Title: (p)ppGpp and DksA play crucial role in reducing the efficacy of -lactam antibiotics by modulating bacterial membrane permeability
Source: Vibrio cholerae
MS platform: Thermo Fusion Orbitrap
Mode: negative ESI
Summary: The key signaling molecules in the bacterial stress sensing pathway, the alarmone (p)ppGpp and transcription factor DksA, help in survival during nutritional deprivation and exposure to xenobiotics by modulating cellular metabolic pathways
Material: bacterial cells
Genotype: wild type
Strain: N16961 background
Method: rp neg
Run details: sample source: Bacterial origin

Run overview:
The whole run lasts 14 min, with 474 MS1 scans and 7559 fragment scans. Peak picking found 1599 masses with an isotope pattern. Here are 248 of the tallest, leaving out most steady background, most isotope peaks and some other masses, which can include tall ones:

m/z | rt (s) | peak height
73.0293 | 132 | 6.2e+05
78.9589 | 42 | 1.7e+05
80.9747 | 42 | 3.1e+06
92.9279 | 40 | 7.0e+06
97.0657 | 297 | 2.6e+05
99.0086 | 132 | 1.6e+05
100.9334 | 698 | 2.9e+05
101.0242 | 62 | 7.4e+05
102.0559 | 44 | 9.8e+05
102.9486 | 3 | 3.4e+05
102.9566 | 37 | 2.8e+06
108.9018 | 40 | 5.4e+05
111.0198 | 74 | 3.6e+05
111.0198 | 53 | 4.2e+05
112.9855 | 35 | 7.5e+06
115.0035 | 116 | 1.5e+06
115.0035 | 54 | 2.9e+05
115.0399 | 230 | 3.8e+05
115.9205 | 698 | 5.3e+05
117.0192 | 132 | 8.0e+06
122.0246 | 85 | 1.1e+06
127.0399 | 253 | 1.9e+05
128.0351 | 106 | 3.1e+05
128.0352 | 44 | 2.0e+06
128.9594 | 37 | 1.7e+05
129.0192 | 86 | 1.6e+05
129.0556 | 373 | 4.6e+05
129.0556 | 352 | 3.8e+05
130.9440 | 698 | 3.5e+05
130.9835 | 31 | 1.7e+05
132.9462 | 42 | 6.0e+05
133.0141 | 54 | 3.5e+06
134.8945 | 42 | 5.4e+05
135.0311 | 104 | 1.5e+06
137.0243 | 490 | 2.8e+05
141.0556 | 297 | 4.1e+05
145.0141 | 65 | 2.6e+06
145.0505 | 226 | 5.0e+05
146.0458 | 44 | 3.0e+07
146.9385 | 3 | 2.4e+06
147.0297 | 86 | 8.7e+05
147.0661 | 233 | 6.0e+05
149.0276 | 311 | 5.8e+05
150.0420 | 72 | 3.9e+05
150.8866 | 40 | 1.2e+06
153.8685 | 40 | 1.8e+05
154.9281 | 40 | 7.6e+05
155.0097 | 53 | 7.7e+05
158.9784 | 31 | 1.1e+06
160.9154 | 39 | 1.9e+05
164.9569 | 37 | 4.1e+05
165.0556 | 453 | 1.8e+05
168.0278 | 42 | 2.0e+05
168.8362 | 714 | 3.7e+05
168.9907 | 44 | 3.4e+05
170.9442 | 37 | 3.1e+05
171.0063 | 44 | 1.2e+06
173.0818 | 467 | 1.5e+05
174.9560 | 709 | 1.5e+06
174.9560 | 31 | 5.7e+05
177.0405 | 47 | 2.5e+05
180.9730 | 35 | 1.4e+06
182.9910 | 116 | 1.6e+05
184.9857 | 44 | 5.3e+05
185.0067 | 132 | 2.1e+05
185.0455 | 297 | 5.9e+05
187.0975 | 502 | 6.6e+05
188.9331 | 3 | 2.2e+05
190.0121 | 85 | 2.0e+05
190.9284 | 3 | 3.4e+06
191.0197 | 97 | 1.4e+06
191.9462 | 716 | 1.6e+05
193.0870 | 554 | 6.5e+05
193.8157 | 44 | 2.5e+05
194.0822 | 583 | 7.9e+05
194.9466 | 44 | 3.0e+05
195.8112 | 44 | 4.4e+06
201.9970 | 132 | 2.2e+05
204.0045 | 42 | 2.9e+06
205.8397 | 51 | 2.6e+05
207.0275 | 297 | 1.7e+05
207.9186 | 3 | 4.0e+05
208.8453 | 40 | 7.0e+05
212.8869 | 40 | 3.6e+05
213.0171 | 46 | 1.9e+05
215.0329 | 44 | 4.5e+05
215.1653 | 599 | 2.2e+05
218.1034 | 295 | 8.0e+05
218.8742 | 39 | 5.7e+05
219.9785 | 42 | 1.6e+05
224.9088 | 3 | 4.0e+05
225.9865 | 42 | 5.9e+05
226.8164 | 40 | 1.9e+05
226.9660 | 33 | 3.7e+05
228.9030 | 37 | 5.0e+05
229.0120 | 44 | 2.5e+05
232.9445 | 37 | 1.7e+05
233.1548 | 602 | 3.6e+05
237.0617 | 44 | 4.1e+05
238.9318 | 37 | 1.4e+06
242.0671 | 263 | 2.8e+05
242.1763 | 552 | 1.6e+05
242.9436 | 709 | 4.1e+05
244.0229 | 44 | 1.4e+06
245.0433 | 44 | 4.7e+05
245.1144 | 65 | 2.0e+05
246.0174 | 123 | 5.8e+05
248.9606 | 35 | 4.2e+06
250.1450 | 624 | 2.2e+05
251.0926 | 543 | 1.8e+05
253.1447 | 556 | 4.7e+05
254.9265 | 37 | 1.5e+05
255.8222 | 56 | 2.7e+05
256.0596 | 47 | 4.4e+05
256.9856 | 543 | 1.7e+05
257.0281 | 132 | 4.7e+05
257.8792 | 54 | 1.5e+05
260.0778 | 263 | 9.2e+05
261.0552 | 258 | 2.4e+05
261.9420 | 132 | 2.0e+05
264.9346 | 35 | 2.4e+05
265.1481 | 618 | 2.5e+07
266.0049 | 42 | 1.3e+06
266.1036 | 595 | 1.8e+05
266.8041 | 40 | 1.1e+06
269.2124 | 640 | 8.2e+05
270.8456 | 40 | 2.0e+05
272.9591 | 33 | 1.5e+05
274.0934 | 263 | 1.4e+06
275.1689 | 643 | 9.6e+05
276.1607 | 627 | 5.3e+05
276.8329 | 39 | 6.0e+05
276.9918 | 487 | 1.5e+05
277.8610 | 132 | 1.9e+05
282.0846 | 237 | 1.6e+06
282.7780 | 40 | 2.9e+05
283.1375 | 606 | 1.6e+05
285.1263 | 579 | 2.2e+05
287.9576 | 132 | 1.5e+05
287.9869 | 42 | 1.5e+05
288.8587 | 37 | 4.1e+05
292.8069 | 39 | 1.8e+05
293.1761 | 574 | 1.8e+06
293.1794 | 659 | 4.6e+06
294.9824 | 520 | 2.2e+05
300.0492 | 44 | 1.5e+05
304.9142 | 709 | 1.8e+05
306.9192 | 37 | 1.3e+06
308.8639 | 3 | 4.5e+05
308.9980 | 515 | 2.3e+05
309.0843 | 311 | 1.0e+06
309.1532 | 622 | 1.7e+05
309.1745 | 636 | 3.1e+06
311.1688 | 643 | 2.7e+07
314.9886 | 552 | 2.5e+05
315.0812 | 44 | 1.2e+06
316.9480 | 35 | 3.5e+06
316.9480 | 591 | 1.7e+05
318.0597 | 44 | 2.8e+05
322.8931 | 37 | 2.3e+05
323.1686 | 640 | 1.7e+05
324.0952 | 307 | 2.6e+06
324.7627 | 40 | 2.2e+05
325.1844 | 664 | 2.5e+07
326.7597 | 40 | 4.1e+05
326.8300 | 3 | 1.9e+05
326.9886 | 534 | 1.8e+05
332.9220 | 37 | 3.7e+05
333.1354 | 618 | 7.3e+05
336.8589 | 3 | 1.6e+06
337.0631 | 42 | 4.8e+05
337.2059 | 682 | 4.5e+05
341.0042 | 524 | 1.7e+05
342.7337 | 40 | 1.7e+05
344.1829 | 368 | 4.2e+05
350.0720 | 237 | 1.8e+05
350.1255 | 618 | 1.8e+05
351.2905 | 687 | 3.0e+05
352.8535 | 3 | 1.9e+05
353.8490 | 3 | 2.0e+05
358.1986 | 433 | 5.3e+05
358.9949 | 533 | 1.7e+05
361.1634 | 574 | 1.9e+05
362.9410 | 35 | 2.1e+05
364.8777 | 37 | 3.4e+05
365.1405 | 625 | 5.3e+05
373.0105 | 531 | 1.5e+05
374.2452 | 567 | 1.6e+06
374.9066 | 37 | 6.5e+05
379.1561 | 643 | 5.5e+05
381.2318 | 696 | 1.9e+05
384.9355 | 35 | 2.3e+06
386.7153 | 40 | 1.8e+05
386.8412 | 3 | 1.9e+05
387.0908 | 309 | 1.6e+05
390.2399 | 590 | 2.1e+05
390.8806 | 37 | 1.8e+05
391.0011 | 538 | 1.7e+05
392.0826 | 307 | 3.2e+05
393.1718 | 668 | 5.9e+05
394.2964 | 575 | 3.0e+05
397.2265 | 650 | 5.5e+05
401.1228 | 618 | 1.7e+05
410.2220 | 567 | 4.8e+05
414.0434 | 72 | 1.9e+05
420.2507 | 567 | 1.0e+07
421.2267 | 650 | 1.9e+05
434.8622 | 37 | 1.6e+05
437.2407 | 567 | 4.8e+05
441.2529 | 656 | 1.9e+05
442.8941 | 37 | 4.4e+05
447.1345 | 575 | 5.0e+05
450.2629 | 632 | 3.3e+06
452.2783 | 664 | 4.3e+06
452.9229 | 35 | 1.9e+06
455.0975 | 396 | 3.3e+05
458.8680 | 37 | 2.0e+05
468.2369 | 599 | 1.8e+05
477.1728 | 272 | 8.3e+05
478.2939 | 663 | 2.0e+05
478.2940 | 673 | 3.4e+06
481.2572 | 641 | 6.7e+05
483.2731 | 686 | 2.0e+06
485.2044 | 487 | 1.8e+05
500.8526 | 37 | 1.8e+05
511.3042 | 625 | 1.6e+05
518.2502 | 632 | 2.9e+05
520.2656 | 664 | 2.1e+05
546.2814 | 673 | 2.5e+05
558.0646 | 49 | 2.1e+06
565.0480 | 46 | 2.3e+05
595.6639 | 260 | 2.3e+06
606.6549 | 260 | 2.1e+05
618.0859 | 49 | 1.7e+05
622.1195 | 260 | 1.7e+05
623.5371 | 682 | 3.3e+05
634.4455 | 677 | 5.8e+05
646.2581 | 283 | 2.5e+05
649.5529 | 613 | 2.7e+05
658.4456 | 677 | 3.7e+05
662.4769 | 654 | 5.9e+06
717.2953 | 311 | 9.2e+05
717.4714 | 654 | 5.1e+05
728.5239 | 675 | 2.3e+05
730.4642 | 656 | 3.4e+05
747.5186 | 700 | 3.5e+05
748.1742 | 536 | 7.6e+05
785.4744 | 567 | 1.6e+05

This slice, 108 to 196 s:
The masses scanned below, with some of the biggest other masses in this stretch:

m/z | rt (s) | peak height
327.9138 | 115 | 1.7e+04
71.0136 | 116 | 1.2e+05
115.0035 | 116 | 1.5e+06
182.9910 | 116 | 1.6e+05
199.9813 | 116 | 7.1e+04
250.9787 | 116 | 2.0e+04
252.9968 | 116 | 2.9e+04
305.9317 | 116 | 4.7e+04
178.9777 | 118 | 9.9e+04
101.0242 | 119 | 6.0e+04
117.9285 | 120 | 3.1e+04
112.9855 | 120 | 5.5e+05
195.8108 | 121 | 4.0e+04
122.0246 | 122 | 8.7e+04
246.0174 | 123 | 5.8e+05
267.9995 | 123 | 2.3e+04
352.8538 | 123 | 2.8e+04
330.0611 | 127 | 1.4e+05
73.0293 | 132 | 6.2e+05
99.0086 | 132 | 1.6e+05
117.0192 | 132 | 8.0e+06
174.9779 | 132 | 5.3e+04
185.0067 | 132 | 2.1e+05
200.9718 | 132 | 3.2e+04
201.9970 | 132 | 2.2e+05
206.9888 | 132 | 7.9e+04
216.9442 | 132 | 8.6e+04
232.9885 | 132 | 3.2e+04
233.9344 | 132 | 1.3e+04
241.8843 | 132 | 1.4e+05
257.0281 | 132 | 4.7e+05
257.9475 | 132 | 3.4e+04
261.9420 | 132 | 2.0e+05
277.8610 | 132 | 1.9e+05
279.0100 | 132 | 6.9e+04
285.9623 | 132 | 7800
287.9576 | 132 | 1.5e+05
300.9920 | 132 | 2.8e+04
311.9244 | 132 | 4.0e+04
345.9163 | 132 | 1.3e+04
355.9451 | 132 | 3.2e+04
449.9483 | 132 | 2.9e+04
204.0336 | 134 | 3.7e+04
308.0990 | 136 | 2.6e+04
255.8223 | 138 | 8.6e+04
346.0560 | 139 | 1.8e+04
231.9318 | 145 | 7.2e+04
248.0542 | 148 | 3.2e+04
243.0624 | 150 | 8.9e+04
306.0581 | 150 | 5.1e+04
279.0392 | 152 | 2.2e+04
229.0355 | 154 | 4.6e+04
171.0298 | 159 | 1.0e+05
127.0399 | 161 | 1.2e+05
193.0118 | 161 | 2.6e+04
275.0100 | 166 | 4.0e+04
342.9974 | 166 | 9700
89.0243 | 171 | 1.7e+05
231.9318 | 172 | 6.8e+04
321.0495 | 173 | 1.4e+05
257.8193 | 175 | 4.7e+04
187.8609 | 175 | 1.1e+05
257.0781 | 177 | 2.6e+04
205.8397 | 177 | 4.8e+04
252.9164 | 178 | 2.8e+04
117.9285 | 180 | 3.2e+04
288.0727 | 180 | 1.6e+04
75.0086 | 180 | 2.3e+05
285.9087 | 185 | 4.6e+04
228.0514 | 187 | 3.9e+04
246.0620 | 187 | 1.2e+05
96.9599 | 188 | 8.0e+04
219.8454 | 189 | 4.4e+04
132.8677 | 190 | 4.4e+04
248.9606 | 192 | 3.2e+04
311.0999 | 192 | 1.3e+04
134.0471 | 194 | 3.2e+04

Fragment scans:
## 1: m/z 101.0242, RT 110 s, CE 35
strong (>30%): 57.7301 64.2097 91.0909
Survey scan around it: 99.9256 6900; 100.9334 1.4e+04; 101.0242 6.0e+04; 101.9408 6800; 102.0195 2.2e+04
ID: Composition C4H5O3-; not identified further. This scan alone may not settle the call. Some main peaks are unassigned, so the spectrum may be mixed.

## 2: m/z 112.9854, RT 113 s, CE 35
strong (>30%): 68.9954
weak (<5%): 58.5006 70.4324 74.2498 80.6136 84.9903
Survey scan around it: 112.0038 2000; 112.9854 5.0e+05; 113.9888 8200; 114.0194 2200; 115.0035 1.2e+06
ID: Likely Trifluoroacetic acid, O=C(O)C(F)(F)F (C2HF3O2, [M-H]-). Likely class: Carboxylic acids and derivatives.
Candidates for C2HF3O2 [M-H]-, with the chance of each: Trifluoroacetic acid, O=C(O)C(F)(F)F: 0.81 | other: 0.19
Peaks: 84.9903: CF3O- (loss of CO) | 68.9954: CF3- (loss of CO2)

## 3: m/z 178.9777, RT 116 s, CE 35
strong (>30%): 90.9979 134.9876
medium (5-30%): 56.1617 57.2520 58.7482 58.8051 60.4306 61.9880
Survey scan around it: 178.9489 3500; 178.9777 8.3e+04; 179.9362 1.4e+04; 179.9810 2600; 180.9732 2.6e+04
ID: Likely inorganic or metal-containing ion. This scan alone may not settle the call.

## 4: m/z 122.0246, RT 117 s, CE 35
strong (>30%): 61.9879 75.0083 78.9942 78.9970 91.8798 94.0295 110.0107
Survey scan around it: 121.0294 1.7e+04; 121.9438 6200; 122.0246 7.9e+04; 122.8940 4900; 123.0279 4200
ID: Tentative composition C6H4NO2-. This scan alone may not settle the call. Some main peaks are unassigned, so the spectrum may be mixed.

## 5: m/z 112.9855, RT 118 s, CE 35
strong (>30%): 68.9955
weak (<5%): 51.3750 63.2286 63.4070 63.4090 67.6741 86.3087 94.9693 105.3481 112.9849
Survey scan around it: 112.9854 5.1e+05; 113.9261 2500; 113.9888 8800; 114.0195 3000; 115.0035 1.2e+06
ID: Likely Trifluoroacetic acid, O=C(O)C(F)(F)F (C2HF3O2, [M-H]-). Likely class: Carboxylic acids and derivatives. This scan alone may not settle the call.
Candidates for C2HF3O2 [M-H]-, with the chance of each: Trifluoroacetic acid, O=C(O)C(F)(F)F: 0.77 | other: 0.23
Peaks: 112.9849: C2F3O2- precursor | 68.9955: CF3- (loss of CO2)

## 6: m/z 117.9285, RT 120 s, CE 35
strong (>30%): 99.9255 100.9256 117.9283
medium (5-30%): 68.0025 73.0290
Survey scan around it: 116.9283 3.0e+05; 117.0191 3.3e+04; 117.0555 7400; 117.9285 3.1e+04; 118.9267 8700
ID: Likely inorganic or metal-containing ion.

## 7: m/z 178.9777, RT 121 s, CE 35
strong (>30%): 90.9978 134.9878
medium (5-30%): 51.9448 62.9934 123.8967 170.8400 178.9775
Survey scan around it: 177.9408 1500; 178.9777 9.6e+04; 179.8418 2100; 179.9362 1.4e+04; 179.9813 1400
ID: Likely inorganic or metal-containing ion. This scan alone may not settle the call.

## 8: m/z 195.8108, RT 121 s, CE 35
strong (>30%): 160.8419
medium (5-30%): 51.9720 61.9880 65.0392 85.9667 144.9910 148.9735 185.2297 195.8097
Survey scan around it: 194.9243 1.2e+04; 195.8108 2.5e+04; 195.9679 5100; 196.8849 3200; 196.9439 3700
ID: Likely inorganic or metal-containing ion. This scan alone may not settle the call.

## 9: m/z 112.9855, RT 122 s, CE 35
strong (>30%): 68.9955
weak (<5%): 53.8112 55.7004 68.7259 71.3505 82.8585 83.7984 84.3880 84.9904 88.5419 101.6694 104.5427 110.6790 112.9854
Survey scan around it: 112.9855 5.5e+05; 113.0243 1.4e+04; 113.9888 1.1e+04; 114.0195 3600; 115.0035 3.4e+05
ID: Likely Trifluoroacetic acid, O=C(O)C(F)(F)F (C2HF3O2, [M-H]-). Likely class: Carboxylic acids and derivatives.
Candidates for C2HF3O2 [M-H]-, with the chance of each: Trifluoroacetic acid, O=C(O)C(F)(F)F: 0.81 | other: 0.19
Peaks: 112.9854: C2F3O2- precursor | 84.9904: CF3O- (loss of CO) | 68.9955: CF3- (loss of CO2)

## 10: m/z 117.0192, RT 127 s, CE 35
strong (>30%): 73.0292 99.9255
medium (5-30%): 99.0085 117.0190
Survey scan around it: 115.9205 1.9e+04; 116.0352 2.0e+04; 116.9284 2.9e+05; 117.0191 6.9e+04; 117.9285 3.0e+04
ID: Likely Succinic acid, O=C(O)CCC(=O)O (C4H6O4, [M-H]-). The spectrum may be mixed.
Candidates for C4H6O4 [M-H]-, with the chance of each: Succinic acid, O=C(O)CCC(=O)O: 0.75 | other: 0.25
Peaks: 117.0190: C4H5O4- precursor | 99.0085: C4H3O3- (loss of H2O) | 73.0292: C3H5O2- (loss of CO2)

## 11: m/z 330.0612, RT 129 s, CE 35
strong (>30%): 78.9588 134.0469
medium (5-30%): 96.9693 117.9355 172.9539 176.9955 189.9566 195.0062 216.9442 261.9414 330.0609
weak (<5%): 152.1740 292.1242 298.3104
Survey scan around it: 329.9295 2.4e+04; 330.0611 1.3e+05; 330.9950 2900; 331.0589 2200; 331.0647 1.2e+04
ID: Level 2: Deoxyadenosine monophosphate | C10H14N5O6P | [M-H]- | n1cnc(N)c2ncn(C3CC(O)C(COP(=O)(O)O)O3)c12. Compound class: Nucleosides, nucleotides, and analogues > Purine nucleotides.
Peaks: 330.0609: C10H13N5O6P- precursor | 195.0062: C5H8O6P- | 176.9955: C5H6O5P- | 134.0469: C5H4N5- deprotonated adenine | 96.9693: H2O4P- dihydrogen phosphate | 78.9588: O3P- metaphosphate

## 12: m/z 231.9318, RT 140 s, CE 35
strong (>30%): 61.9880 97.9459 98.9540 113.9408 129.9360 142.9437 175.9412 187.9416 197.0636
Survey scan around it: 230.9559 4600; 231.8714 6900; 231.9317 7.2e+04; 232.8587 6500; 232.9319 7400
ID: Likely inorganic or metal-containing ion.

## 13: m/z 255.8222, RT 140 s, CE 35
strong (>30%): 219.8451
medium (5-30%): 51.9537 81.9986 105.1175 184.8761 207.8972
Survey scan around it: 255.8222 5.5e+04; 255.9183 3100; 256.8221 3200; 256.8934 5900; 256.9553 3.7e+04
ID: Likely inorganic or metal-containing ion.

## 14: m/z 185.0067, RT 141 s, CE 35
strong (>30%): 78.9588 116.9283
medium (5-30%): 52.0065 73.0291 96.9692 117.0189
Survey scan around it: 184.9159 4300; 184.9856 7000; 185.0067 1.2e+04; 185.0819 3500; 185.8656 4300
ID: This mass peaks at the same time as that of scan 10, and the two masses fit one molecule, C4H6O4, as [M-H]- there and [M-H+HCOONa]- here. That would make the ion C5H6NaO6-.

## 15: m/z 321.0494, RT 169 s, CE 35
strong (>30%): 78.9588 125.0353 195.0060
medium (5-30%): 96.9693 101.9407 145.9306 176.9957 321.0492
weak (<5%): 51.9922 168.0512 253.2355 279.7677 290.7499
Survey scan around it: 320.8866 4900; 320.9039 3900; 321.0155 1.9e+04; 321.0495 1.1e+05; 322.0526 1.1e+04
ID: [M-H]-, C10H15N2O8P, Cc1cn(C2CC(O)C(COP(=O)(O)O)O2)c(=O)[nH]c1=O, Thymidine 5'-monophosphate [level 2]. (Nucleosides, nucleotides, and analogues > Pyrimidine nucleotides).
Peaks: 321.0492: C10H14N2O8P- precursor | 195.0060: C5H8O6P- | 176.9957: C5H6O5P- | 125.0353: C5H5N2O2- | 96.9693: H2O4P- dihydrogen phosphate | 78.9588: O3P- metaphosphate

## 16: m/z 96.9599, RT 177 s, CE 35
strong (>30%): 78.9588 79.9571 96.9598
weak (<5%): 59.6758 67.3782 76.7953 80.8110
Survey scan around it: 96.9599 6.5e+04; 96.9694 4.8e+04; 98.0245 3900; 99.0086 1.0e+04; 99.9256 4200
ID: Likely inorganic or metal-containing ion. This scan alone may not settle the call.

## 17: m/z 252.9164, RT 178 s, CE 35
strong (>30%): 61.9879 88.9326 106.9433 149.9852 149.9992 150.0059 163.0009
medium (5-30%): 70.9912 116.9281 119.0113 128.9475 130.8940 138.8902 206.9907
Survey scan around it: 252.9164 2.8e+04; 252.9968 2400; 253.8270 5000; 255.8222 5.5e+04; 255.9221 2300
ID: Likely inorganic or metal-containing ion. This scan alone may not settle the call.

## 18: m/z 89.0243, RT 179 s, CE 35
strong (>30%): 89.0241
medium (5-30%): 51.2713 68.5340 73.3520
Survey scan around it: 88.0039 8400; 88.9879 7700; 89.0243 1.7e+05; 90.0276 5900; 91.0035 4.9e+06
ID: Composition C3H5O3-; not identified further. May be an in-source fragment.

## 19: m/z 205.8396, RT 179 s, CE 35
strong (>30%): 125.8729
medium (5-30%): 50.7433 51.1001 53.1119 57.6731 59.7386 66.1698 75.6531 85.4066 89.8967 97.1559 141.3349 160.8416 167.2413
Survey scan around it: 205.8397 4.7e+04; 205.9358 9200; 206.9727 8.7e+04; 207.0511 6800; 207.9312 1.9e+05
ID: Likely inorganic or metal-containing ion. This scan alone may not settle the call.

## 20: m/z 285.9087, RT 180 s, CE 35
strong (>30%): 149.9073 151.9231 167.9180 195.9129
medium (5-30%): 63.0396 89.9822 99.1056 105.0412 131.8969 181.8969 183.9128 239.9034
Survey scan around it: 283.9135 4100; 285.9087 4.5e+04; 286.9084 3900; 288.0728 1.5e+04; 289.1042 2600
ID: Likely inorganic or metal-containing ion.

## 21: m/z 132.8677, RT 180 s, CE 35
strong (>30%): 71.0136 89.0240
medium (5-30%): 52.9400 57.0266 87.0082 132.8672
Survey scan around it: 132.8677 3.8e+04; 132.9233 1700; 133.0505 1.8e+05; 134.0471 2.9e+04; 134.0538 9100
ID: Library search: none. No confident formula. The spectrum may be mixed.

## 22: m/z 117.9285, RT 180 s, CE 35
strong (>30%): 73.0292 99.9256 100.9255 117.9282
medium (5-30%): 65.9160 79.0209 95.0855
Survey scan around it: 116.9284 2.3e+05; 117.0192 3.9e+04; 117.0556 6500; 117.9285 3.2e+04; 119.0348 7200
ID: Likely inorganic or metal-containing ion.

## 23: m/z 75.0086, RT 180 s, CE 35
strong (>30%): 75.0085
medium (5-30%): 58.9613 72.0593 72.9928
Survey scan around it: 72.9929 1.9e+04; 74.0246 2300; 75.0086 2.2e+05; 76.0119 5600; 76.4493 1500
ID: Composition C2H3O3-; not identified further. This scan alone may not settle the call.

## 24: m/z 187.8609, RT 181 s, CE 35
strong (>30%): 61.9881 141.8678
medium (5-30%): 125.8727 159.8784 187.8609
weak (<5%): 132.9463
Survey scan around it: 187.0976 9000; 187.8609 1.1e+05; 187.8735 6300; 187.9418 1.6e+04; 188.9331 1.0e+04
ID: Likely inorganic or metal-containing ion. This scan alone may not settle the call.

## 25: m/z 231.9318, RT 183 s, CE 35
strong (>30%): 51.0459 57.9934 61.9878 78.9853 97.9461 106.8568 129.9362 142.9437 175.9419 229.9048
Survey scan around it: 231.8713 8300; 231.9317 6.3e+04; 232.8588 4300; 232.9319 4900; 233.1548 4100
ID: Likely inorganic or metal-containing ion.

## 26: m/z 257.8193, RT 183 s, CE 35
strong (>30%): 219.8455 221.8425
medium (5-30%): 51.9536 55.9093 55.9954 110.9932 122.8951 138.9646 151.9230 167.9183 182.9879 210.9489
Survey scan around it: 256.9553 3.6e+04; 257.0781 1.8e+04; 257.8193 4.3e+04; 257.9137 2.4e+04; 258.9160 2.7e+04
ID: Likely inorganic or metal-containing ion. The spectrum may be mixed.

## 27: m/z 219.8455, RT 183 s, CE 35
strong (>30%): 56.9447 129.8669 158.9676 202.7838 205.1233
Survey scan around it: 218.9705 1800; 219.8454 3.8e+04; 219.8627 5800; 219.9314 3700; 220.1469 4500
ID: Likely inorganic or metal-containing ion.

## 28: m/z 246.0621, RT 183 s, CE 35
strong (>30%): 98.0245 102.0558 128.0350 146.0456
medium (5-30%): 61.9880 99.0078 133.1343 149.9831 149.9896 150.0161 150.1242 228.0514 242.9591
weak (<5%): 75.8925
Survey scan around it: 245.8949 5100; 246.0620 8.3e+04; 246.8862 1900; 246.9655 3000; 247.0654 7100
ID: Composition C9H12NO7-; not identified further. Likely class: Carboxylic acids and derivatives.
Peaks: 228.0514: C9H10NO6- (loss of H2O) | 146.0456: C5H8NO4- | 128.0350: C5H6NO3- | 102.0558: C4H8NO2- | 99.0078: C4H3O3- | 98.0245: C4H4NO2-

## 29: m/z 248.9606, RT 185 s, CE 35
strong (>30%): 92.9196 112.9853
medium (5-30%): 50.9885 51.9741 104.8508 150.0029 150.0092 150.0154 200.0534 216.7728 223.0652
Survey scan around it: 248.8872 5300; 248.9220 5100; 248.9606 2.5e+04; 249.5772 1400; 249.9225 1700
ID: Likely inorganic or metal-containing ion. This scan alone may not settle the call.

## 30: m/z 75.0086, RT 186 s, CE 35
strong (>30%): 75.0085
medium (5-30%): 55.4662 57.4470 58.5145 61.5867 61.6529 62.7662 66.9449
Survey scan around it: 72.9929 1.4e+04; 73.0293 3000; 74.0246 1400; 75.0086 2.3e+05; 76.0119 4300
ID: Tentative composition C2H3O3-. This scan alone may not settle the call.

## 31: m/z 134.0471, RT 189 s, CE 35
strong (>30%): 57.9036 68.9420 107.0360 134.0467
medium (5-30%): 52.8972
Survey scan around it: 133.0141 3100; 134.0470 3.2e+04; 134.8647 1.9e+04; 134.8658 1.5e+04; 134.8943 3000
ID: Tentative composition C5H4N5-. This scan alone may not settle the call.

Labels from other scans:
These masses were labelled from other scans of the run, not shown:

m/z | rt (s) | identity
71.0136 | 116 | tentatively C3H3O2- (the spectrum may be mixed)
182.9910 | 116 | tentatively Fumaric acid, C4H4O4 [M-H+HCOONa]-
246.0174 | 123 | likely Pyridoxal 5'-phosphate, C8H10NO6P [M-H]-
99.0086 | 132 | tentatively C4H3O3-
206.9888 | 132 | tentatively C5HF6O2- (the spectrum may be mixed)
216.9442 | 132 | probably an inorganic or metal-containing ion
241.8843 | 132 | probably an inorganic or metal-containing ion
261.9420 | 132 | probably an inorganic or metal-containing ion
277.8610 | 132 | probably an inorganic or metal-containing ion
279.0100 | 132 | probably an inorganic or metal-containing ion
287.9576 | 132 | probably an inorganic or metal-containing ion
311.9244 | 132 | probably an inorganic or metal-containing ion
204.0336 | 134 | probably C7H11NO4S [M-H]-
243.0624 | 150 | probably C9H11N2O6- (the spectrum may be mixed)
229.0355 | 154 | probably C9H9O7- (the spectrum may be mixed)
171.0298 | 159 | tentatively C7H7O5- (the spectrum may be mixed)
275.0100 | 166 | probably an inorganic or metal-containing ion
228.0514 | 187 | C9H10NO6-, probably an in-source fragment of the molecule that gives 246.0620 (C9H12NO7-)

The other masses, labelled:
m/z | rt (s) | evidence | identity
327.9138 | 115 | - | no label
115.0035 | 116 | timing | probably [M-H]- of the molecule that gives 182.9910 (tentatively Fumaric acid)
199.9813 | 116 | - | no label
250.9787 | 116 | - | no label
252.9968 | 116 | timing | probably [2M+Na-2H]- of the molecule that gives 182.9910 (tentatively Fumaric acid)
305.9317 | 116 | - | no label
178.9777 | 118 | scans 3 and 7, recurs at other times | probably an inorganic or metal-containing ion (perhaps background, or a peak's tail)
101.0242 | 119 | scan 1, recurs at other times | probably C4H5O3- (the spectrum may be mixed) (perhaps background, or a peak's tail)
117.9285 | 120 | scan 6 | probably an inorganic or metal-containing ion
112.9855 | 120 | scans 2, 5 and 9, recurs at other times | likely Trifluoroacetic acid, C2HF3O2 [M-H]-, usually a lab contaminant (perhaps background, or a peak's tail)
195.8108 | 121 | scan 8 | probably an inorganic or metal-containing ion
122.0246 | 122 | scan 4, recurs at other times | tentatively C6H4NO2- (the spectrum may be mixed) (perhaps background, or a peak's tail)
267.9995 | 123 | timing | probably [M+Na-2H]- of the molecule that gives 246.0174 (likely Pyridoxal 5'-phosphate)
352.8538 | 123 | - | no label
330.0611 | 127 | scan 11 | putatively Deoxyadenosine monophosphate, C10H14N5O6P [M-H]-
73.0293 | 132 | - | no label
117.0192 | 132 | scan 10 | likely Succinic acid, C4H6O4 [M-H]- (the spectrum may be mixed)
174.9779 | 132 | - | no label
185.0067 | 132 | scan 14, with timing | probably [M-H+HCOONa]- of the molecule that gives 117.0192 (likely Succinic acid)
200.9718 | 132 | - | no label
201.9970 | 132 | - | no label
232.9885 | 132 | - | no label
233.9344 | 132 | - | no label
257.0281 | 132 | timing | probably [2M+Na-2H]- of the molecule that gives 117.0192 (likely Succinic acid)
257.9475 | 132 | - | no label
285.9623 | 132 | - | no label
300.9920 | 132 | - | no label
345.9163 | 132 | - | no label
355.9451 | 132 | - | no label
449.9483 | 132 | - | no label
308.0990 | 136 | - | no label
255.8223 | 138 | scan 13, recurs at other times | probably an inorganic or metal-containing ion (perhaps background, or a peak's tail)
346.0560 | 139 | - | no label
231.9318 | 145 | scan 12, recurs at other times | probably an inorganic or metal-containing ion (perhaps background, or a peak's tail)
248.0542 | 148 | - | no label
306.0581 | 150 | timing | probably [M+NO3]- of the molecule that gives 243.0624 (C9H12N2O6)
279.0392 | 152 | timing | probably [M+Cl]- of the molecule that gives 243.0624 (C9H12N2O6)
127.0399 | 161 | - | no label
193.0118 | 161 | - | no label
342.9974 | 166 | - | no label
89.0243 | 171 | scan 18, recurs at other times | probably C3H5O3- (perhaps background, or a peak's tail)
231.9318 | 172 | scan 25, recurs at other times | probably an inorganic or metal-containing ion (perhaps background, or a peak's tail)
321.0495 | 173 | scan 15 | putatively Thymidine 5'-monophosphate, C10H15N2O8P [M-H]-
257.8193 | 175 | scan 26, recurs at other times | probably an inorganic or metal-containing ion (perhaps background, or a peak's tail)
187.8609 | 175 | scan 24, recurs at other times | probably an inorganic or metal-containing ion (perhaps background, or a peak's tail)
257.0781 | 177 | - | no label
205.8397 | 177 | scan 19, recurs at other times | probably an inorganic or metal-containing ion (perhaps background, or a peak's tail)
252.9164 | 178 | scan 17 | probably an inorganic or metal-containing ion
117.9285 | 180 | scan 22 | probably an inorganic or metal-containing ion
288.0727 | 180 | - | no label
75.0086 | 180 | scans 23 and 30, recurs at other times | probably C2H3O3- (perhaps background, or a peak's tail)
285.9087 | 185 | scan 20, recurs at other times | probably an inorganic or metal-containing ion (perhaps background, or a peak's tail)
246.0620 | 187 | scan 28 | C9H12NO7-
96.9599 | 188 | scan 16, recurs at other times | probably an inorganic or metal-containing ion (perhaps background, or a peak's tail)
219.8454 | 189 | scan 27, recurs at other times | probably an inorganic or metal-containing ion (perhaps background, or a peak's tail)
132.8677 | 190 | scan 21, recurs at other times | no label (perhaps background, or a peak's tail)
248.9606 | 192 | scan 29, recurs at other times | probably an inorganic or metal-containing ion (perhaps background, or a peak's tail)
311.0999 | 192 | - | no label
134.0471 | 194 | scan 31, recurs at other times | tentatively C5H4N5- (perhaps background, or a peak's tail)

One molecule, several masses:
- At 116 s, 3 masses probably come from one molecule, tentatively Fumaric acid (C4H4O4): 182.9910 [M-H+HCOONa]-, 115.0035 [M-H]- and 252.9968 [2M+Na-2H]-.
- At 123 s, 2 masses probably come from one molecule, likely Pyridoxal 5'-phosphate (C8H10NO6P): 246.0174 [M-H]- and 267.9995 [M+Na-2H]-.
- At 132 s, 3 masses probably come from one molecule, likely Succinic acid (C4H6O4): 117.0192 [M-H]-, 185.0067 [M-H+HCOONa]- and 257.0281 [2M+Na-2H]-.
- At 150 s, 3 masses probably come from one molecule, C9H12N2O6: 243.0624 [M-H]-, 279.0392 [M+Cl]- and 306.0581 [M+NO3]-.